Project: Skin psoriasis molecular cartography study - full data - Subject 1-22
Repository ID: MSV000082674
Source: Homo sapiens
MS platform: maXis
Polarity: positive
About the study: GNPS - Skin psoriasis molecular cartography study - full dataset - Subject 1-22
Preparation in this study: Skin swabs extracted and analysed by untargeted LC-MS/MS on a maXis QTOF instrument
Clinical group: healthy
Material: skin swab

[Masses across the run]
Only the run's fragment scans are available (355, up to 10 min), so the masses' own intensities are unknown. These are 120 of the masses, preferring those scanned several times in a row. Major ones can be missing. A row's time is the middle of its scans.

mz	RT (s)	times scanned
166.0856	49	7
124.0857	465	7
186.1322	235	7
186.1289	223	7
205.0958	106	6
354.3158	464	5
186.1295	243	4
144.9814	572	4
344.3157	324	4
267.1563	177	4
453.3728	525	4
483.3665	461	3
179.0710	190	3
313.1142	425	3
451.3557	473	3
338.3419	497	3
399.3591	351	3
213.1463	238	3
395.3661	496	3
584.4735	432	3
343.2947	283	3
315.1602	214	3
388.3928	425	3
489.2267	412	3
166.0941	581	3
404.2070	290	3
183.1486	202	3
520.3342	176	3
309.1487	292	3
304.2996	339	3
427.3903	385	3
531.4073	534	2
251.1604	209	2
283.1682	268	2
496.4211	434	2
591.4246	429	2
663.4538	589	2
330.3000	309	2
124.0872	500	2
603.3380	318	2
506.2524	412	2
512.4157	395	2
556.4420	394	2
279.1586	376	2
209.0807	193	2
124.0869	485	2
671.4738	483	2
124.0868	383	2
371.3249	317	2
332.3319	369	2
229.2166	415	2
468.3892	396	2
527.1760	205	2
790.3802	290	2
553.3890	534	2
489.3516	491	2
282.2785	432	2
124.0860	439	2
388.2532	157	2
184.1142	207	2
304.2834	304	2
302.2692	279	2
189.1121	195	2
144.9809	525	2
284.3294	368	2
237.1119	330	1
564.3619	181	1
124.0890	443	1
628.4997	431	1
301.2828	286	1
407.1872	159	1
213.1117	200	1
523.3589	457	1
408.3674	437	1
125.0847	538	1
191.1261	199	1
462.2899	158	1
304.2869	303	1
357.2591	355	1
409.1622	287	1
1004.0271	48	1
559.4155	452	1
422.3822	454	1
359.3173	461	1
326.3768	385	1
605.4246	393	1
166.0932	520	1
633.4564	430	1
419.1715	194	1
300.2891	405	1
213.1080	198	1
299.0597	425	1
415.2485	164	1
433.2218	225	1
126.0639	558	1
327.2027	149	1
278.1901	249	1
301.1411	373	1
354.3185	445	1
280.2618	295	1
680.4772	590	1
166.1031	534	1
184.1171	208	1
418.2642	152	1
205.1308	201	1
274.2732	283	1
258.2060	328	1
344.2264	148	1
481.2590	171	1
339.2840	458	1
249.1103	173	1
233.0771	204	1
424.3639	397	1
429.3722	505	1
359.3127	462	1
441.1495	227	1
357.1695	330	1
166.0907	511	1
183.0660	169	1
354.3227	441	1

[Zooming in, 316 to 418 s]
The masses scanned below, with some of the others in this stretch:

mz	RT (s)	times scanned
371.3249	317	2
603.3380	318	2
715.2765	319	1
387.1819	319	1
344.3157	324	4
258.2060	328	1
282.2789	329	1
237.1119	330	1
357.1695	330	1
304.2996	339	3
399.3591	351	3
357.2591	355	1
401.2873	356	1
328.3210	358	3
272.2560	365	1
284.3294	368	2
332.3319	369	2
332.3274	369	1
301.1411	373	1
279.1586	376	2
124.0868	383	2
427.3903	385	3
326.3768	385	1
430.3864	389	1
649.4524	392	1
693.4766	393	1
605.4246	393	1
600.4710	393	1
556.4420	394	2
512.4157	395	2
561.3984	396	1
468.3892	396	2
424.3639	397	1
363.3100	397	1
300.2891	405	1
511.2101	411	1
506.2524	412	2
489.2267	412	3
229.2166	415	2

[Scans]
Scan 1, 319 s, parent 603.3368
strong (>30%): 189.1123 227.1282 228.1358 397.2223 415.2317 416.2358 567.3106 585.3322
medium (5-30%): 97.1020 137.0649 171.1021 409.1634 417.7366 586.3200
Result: Best ion formula, uncertain: C30H51O12+. (p = 0.84).
Annotated peaks: 97.1020 C7H13+ | 171.1021 C9H15O3+ | 189.1123 C9H17O4+ | 227.1282 C12H19O4+ | 397.2223 C21H33O7+ | 415.2317 C21H35O8+ (C9H16O4 lost)

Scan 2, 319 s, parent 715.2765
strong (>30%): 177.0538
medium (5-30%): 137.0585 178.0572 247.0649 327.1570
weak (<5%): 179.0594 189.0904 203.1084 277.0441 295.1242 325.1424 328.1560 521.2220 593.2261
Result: Likely COc1cc(C=CC(=O)OCC(Cc2ccc(O)c(OC)c2)C(COC(=O)C=Cc2ccc(O)c(OC)c2)Cc2ccc(O)c(OC)c2)ccc1O (C40H42O12, [M+H]+). (p = 0.71). Likely class: Dibenzylbutane lignans.
Structure candidates for C40H42O12 [M+H]+, most likely first: COc1cc(C=CC(=O)OCC(Cc2ccc(O)c(OC)c2)C(COC(=O)C=Cc2ccc(O)c(OC)c2)Cc2ccc(O)c(OC)c2)ccc1O: 0.71 | COc1ccc(C=CC(=O)OCC(Cc2ccc(O)c(OC)c2)C(COC(=O)C=Cc2ccc(O)c(OC)c2)Cc2ccc(O)c(OC)c2)cc1O: 0.04 | other: 0.25
Annotated peaks: 137.0585 C8H9O2+ from *Cc1ccc(O)c(OC)c1 | 177.0538 C10H9O3+ feruloyl acylium | 247.0649 C6H15O10+ | 327.1570 C20H23O4+

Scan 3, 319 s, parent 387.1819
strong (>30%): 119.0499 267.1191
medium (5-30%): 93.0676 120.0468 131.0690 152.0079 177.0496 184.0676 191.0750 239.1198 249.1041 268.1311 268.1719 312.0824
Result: Best ion formula, uncertain: C22H27O6+. This scan alone may not settle the call. (p = 0.71).
Structure candidates for C22H26O6 [M+H]+, most likely first: Cc1ccc(C2OCC(C(O)C(O)C3COC(c4ccc(C)cc4)O3)O2)cc1: 0.07 | O=C(Cc1ccccc1)c1ccc2c(c1)OCCOCCOCCOCCO2: 0.03 | other: 0.90
Annotated peaks: 119.0499 C8H7O+ | 131.0690 C6H11O3+ | 268.1311 C14H20O5+•

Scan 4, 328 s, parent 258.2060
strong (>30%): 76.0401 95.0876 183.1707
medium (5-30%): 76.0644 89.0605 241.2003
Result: Ion formula C14H28NO3+; adduct and structure open. This scan alone may not settle the call.

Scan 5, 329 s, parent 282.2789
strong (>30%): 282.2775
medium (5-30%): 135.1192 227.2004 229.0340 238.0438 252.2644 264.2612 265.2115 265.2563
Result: Ion formula C18H36NO+; adduct and structure open.

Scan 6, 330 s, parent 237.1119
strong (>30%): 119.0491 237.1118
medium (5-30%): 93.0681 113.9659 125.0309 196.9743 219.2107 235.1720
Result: Best ion formula, uncertain: C13H17O4+.

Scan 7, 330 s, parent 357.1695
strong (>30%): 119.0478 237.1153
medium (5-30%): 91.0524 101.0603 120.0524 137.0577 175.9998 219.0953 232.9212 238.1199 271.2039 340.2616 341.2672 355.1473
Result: Best ion formula, uncertain: C21H25O5+. This scan alone may not settle the call. Much of the strong signal is not assigned to this ion.

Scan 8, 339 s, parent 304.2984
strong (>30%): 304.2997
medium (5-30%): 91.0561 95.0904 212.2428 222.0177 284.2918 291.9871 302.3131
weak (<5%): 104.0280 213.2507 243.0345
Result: Best ion formula, uncertain: C21H38N+.

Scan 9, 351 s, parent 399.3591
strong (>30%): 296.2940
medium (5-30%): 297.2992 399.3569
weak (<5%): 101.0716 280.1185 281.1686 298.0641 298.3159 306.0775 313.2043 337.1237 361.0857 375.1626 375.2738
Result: Likely pendecamaine, CCCCCCCCCCCCCCCC(=O)NCCC[N+](C)(C)CC(=O)[O-] or a close isomer (C23H46N2O3, [M+H]+). This scan alone may not settle the call. (p = 0.76).
Annotated peaks: 296.2940 C19H38NO+ (C4H9NO2 lost) | 399.3569 C23H47N2O3+ (precursor)

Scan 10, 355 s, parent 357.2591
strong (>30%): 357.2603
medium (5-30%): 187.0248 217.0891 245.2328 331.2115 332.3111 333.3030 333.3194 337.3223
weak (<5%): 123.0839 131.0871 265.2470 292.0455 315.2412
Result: Ion formula C18H38NaO5+; adduct and structure open. This ion alone may not settle the call.

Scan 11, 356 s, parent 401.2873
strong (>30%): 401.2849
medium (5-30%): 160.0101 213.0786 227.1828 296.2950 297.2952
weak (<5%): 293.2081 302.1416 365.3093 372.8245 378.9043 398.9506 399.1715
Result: Ion formula C20H42NaO6+; adduct and structure open. This ion alone may not settle the call.

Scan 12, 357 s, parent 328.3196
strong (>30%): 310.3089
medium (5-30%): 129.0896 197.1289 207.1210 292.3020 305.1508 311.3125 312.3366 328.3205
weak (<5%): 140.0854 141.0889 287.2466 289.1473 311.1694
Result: C20H42NO2+; most likely C20H41NO2 as [M+H]+. No structure assigned. (p = 0.79).
Structure candidates for C20H41NO2 [M+H]+, most likely first: N,N-Dimethylsphingosine, CCCCCCCCCCCCCC=CC(O)C(CO)N(C)C: 0.10 | 2-(methylamino)nonadec-4-ene-1,3-diol, CCCCCCCCCCCCCCC=CC(O)C(CO)NC: 0.04 | other: 0.86
Annotated peaks: 310.3089 C20H40NO+ (H2O lost) | 328.3205 C20H42NO2+ (precursor)

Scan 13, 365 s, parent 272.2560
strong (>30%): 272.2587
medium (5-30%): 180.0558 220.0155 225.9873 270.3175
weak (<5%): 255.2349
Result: Ion formula C16H34NO2+; adduct and structure open. This scan alone may not settle the call.

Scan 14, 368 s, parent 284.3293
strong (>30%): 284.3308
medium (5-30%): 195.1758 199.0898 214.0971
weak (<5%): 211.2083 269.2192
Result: Best ion formula, uncertain: C19H42N+. This scan alone may not settle the call.

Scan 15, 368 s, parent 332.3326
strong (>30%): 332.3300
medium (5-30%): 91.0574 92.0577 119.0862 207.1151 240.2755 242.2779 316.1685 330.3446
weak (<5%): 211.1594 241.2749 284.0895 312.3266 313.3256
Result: Ion formula C23H42N+; adduct and structure open. This scan alone may not settle the call.

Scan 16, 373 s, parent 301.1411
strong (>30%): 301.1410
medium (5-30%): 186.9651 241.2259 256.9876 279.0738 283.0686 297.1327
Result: Best ion formula, uncertain: C16H22NaO4+. This scan alone may not settle the call.

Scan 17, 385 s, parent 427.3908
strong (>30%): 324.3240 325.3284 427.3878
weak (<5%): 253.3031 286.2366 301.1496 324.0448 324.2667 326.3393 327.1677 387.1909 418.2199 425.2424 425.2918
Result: Best ion formula, uncertain: C25H51N2O3+. This scan alone may not settle the call. (p = 0.89).
Structure candidates for C25H50N2O3 [M+H]+, most likely first: carboxymethyl-dimethyl-[3-(octadecanoylamino)propyl]azanium, CCCCCCCCCCCCCCCCCC(=O)NCCC[N+](C)(C)CC(=O)[O-]: 0.35 | CC(C)CCCCCCCCCCCCCCC(=O)NCCC[N+](C)(C)CC(=O)[O-]: 0.06 | other: 0.59
Annotated peaks: 324.3240 C21H42NO+ (C4H9NO2 lost) | 427.3878 C25H51N2O3+ (precursor)

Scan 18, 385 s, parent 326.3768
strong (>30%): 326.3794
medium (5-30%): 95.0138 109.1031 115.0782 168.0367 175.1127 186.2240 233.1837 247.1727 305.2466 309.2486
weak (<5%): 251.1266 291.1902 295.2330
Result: Best ion formula, uncertain: C22H48N+.

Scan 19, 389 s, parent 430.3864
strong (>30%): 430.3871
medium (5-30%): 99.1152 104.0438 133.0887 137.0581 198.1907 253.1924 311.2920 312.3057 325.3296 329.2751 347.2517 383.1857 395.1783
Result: Best ion formula, uncertain: C25H52NO4+. This scan alone may not settle the call.

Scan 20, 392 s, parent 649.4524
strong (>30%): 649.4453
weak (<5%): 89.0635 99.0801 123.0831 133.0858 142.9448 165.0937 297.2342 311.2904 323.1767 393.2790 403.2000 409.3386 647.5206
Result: Best ion formula, uncertain: C32H66NaO11+. This ion alone may not settle the call.

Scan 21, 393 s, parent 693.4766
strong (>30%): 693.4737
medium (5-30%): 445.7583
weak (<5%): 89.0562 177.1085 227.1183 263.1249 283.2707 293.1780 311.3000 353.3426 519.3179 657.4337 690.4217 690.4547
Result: Best ion formula, uncertain: C34H70NaO12+. This ion alone may not settle the call.

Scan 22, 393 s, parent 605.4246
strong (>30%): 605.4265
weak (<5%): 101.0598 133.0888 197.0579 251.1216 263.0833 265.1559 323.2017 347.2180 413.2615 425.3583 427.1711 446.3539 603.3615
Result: Best ion formula, uncertain: C30H62NaO10+. This ion alone may not settle the call.

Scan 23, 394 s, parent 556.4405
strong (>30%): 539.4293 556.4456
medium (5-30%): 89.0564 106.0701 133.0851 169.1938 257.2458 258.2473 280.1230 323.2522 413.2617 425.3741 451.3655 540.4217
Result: Best ion formula, uncertain: C28H62NO9+.

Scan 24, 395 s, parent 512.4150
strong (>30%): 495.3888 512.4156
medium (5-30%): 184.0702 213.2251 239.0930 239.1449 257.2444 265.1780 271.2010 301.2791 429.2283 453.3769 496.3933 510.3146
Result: [M+NH4]+ of C26H54O8; a weak lead is Dodecylheptaglycol, CCCCCCCCCCCCOCCOCCOCCOCCOCCOCCOCCO or something close to it. (p = 0.63). Likely class: Organooxygen compounds. This scan alone may not settle the call.
Annotated peaks: 265.1780 C16H25O3+ | 495.3888 C26H55O8+ (NH3 lost) | 512.4156 C26H58NO8+ (precursor)

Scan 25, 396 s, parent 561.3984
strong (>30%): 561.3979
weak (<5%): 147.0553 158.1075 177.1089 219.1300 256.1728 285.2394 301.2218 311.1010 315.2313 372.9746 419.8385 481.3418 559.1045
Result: Best ion formula, uncertain: C28H58NaO9+. This ion alone may not settle the call.

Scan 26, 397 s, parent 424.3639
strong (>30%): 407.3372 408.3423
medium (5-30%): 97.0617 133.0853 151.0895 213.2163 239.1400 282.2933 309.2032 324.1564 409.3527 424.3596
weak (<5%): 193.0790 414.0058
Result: Likely Laureth-5, CCCCCCCCCCCCOCCOCCOCCOCCOCCO or a close isomer (C22H46O6, [M+NH4]+). This scan alone may not settle the call. (p = 0.72).
Annotated peaks: 407.3372 C22H47O6+ (NH3 lost) | 424.3596 C22H50NO6+ (precursor)

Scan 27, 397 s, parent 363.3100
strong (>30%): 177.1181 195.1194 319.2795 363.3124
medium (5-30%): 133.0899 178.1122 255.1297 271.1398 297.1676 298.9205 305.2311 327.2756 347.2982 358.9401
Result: Ion formula C20H43O5+; adduct and structure open. This scan alone may not settle the call. Much of the strong signal is not assigned to this ion.

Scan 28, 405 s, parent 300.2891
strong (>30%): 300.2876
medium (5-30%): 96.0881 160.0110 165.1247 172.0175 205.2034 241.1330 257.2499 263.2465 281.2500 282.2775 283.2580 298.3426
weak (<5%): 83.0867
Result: Ion formula C18H38NO2+; adduct and structure open.

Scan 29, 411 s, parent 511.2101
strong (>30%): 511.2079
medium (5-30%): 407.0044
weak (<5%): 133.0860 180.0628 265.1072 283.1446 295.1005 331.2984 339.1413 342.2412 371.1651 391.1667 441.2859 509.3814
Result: Ion formula C30H32NaO6+; adduct and structure open. This ion alone may not settle the call.

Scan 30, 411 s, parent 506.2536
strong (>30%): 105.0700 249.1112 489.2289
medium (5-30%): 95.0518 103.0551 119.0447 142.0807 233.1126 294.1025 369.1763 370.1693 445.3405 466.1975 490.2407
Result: Tentative formulas, best first: C22H40N3O8S+, score 0.40; C27H40NO6S+, score 0.08. Mass differences fit NH3 to 489.2289. Small ions: 105.0700 C8H9+, 103.0551 C8H7+.

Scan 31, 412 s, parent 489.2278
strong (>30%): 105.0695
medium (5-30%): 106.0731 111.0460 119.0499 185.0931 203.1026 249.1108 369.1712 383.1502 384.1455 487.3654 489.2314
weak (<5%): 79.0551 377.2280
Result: Best ion formula, uncertain: C30H33O6+. This ion alone may not settle the call. (p = 0.89).
Annotated peaks: 79.0551 C6H7+ | 105.0695 C8H9+ | 119.0499 C8H7O+ | 249.1108 C14H17O4+ | 369.1712 C22H25O5+ (C8H8O lost) | 377.2280 C29H29+ (CH4O6 lost) | 383.1502 C22H23O6+ (C8H10 lost) | 489.2314 C30H33O6+ (precursor)

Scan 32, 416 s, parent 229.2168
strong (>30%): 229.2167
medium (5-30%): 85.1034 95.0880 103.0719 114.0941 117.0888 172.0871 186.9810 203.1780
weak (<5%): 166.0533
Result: C14H29O2+; most likely C14H28O2 as [M+H]+. No structure assigned. Much of the strong signal is not assigned to this ion.

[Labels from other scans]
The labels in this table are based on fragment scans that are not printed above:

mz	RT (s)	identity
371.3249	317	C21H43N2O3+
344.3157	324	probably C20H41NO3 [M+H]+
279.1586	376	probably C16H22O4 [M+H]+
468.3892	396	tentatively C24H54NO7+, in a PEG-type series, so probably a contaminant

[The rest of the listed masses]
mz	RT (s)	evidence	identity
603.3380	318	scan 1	tentatively C30H51O12+
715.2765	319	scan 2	likely COc1cc(C=CC(=O)OCC(Cc2ccc(O)c(OC)c2)C(COC(=O)C=Cc2ccc(O)c(OC)c2)Cc2ccc(O)c(OC)c2)ccc1O, C40H42O12 [M+H]+
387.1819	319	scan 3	tentatively C22H27O6+
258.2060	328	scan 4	probably C14H28NO3+
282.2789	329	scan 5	probably C18H36NO+
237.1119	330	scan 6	tentatively C13H17O4+
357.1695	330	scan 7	tentatively C21H25O5+ (the spectrum may be mixed)
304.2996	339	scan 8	tentatively C21H38N+
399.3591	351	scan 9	likely pendecamaine or an isomer, C23H46N2O3 [M+H]+, usually a lab contaminant
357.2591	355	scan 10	probably C18H38NaO5+
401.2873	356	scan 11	probably C20H42NaO6+
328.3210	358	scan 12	probably C20H41NO2 [M+H]+
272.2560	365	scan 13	probably C16H34NO2+
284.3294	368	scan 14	tentatively C19H42N+
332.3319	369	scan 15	probably C23H42N+
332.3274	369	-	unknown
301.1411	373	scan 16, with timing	probably [M+Na]+ of the molecule that gives 279.1586 (C16H22O4)
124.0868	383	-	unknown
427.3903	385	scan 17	tentatively C25H51N2O3+
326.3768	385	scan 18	tentatively C22H48N+
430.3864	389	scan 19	tentatively C25H52NO4+
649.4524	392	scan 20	tentatively C32H66NaO11+
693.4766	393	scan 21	tentatively C34H70NaO12+
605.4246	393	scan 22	tentatively C30H62NaO10+
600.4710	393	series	probably a PEG-type polymer or detergent, in a series with steps of C2H4O
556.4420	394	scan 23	tentatively C28H62NO9+, in a PEG-type series, so probably a contaminant
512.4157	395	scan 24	tentatively Dodecylheptaglycol or an isomer, C26H54O8 [M+NH4]+, usually a lab contaminant
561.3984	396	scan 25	tentatively C28H58NaO9+
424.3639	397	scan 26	likely Laureth-5 or an isomer, C22H46O6 [M+NH4]+, usually a lab contaminant
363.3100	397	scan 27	probably C20H43O5+ (the spectrum may be mixed)
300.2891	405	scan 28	probably C18H38NO2+
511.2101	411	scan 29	probably C30H32NaO6+
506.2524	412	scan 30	unknown
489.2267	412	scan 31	tentatively C30H33O6+
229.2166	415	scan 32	probably C14H28O2 [M+H]+ (the spectrum may be mixed)

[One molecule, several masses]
- At 376 s, 2 masses probably come from one molecule, C16H22O4: 279.1586 [M+H]+ and 301.1411 [M+Na]+.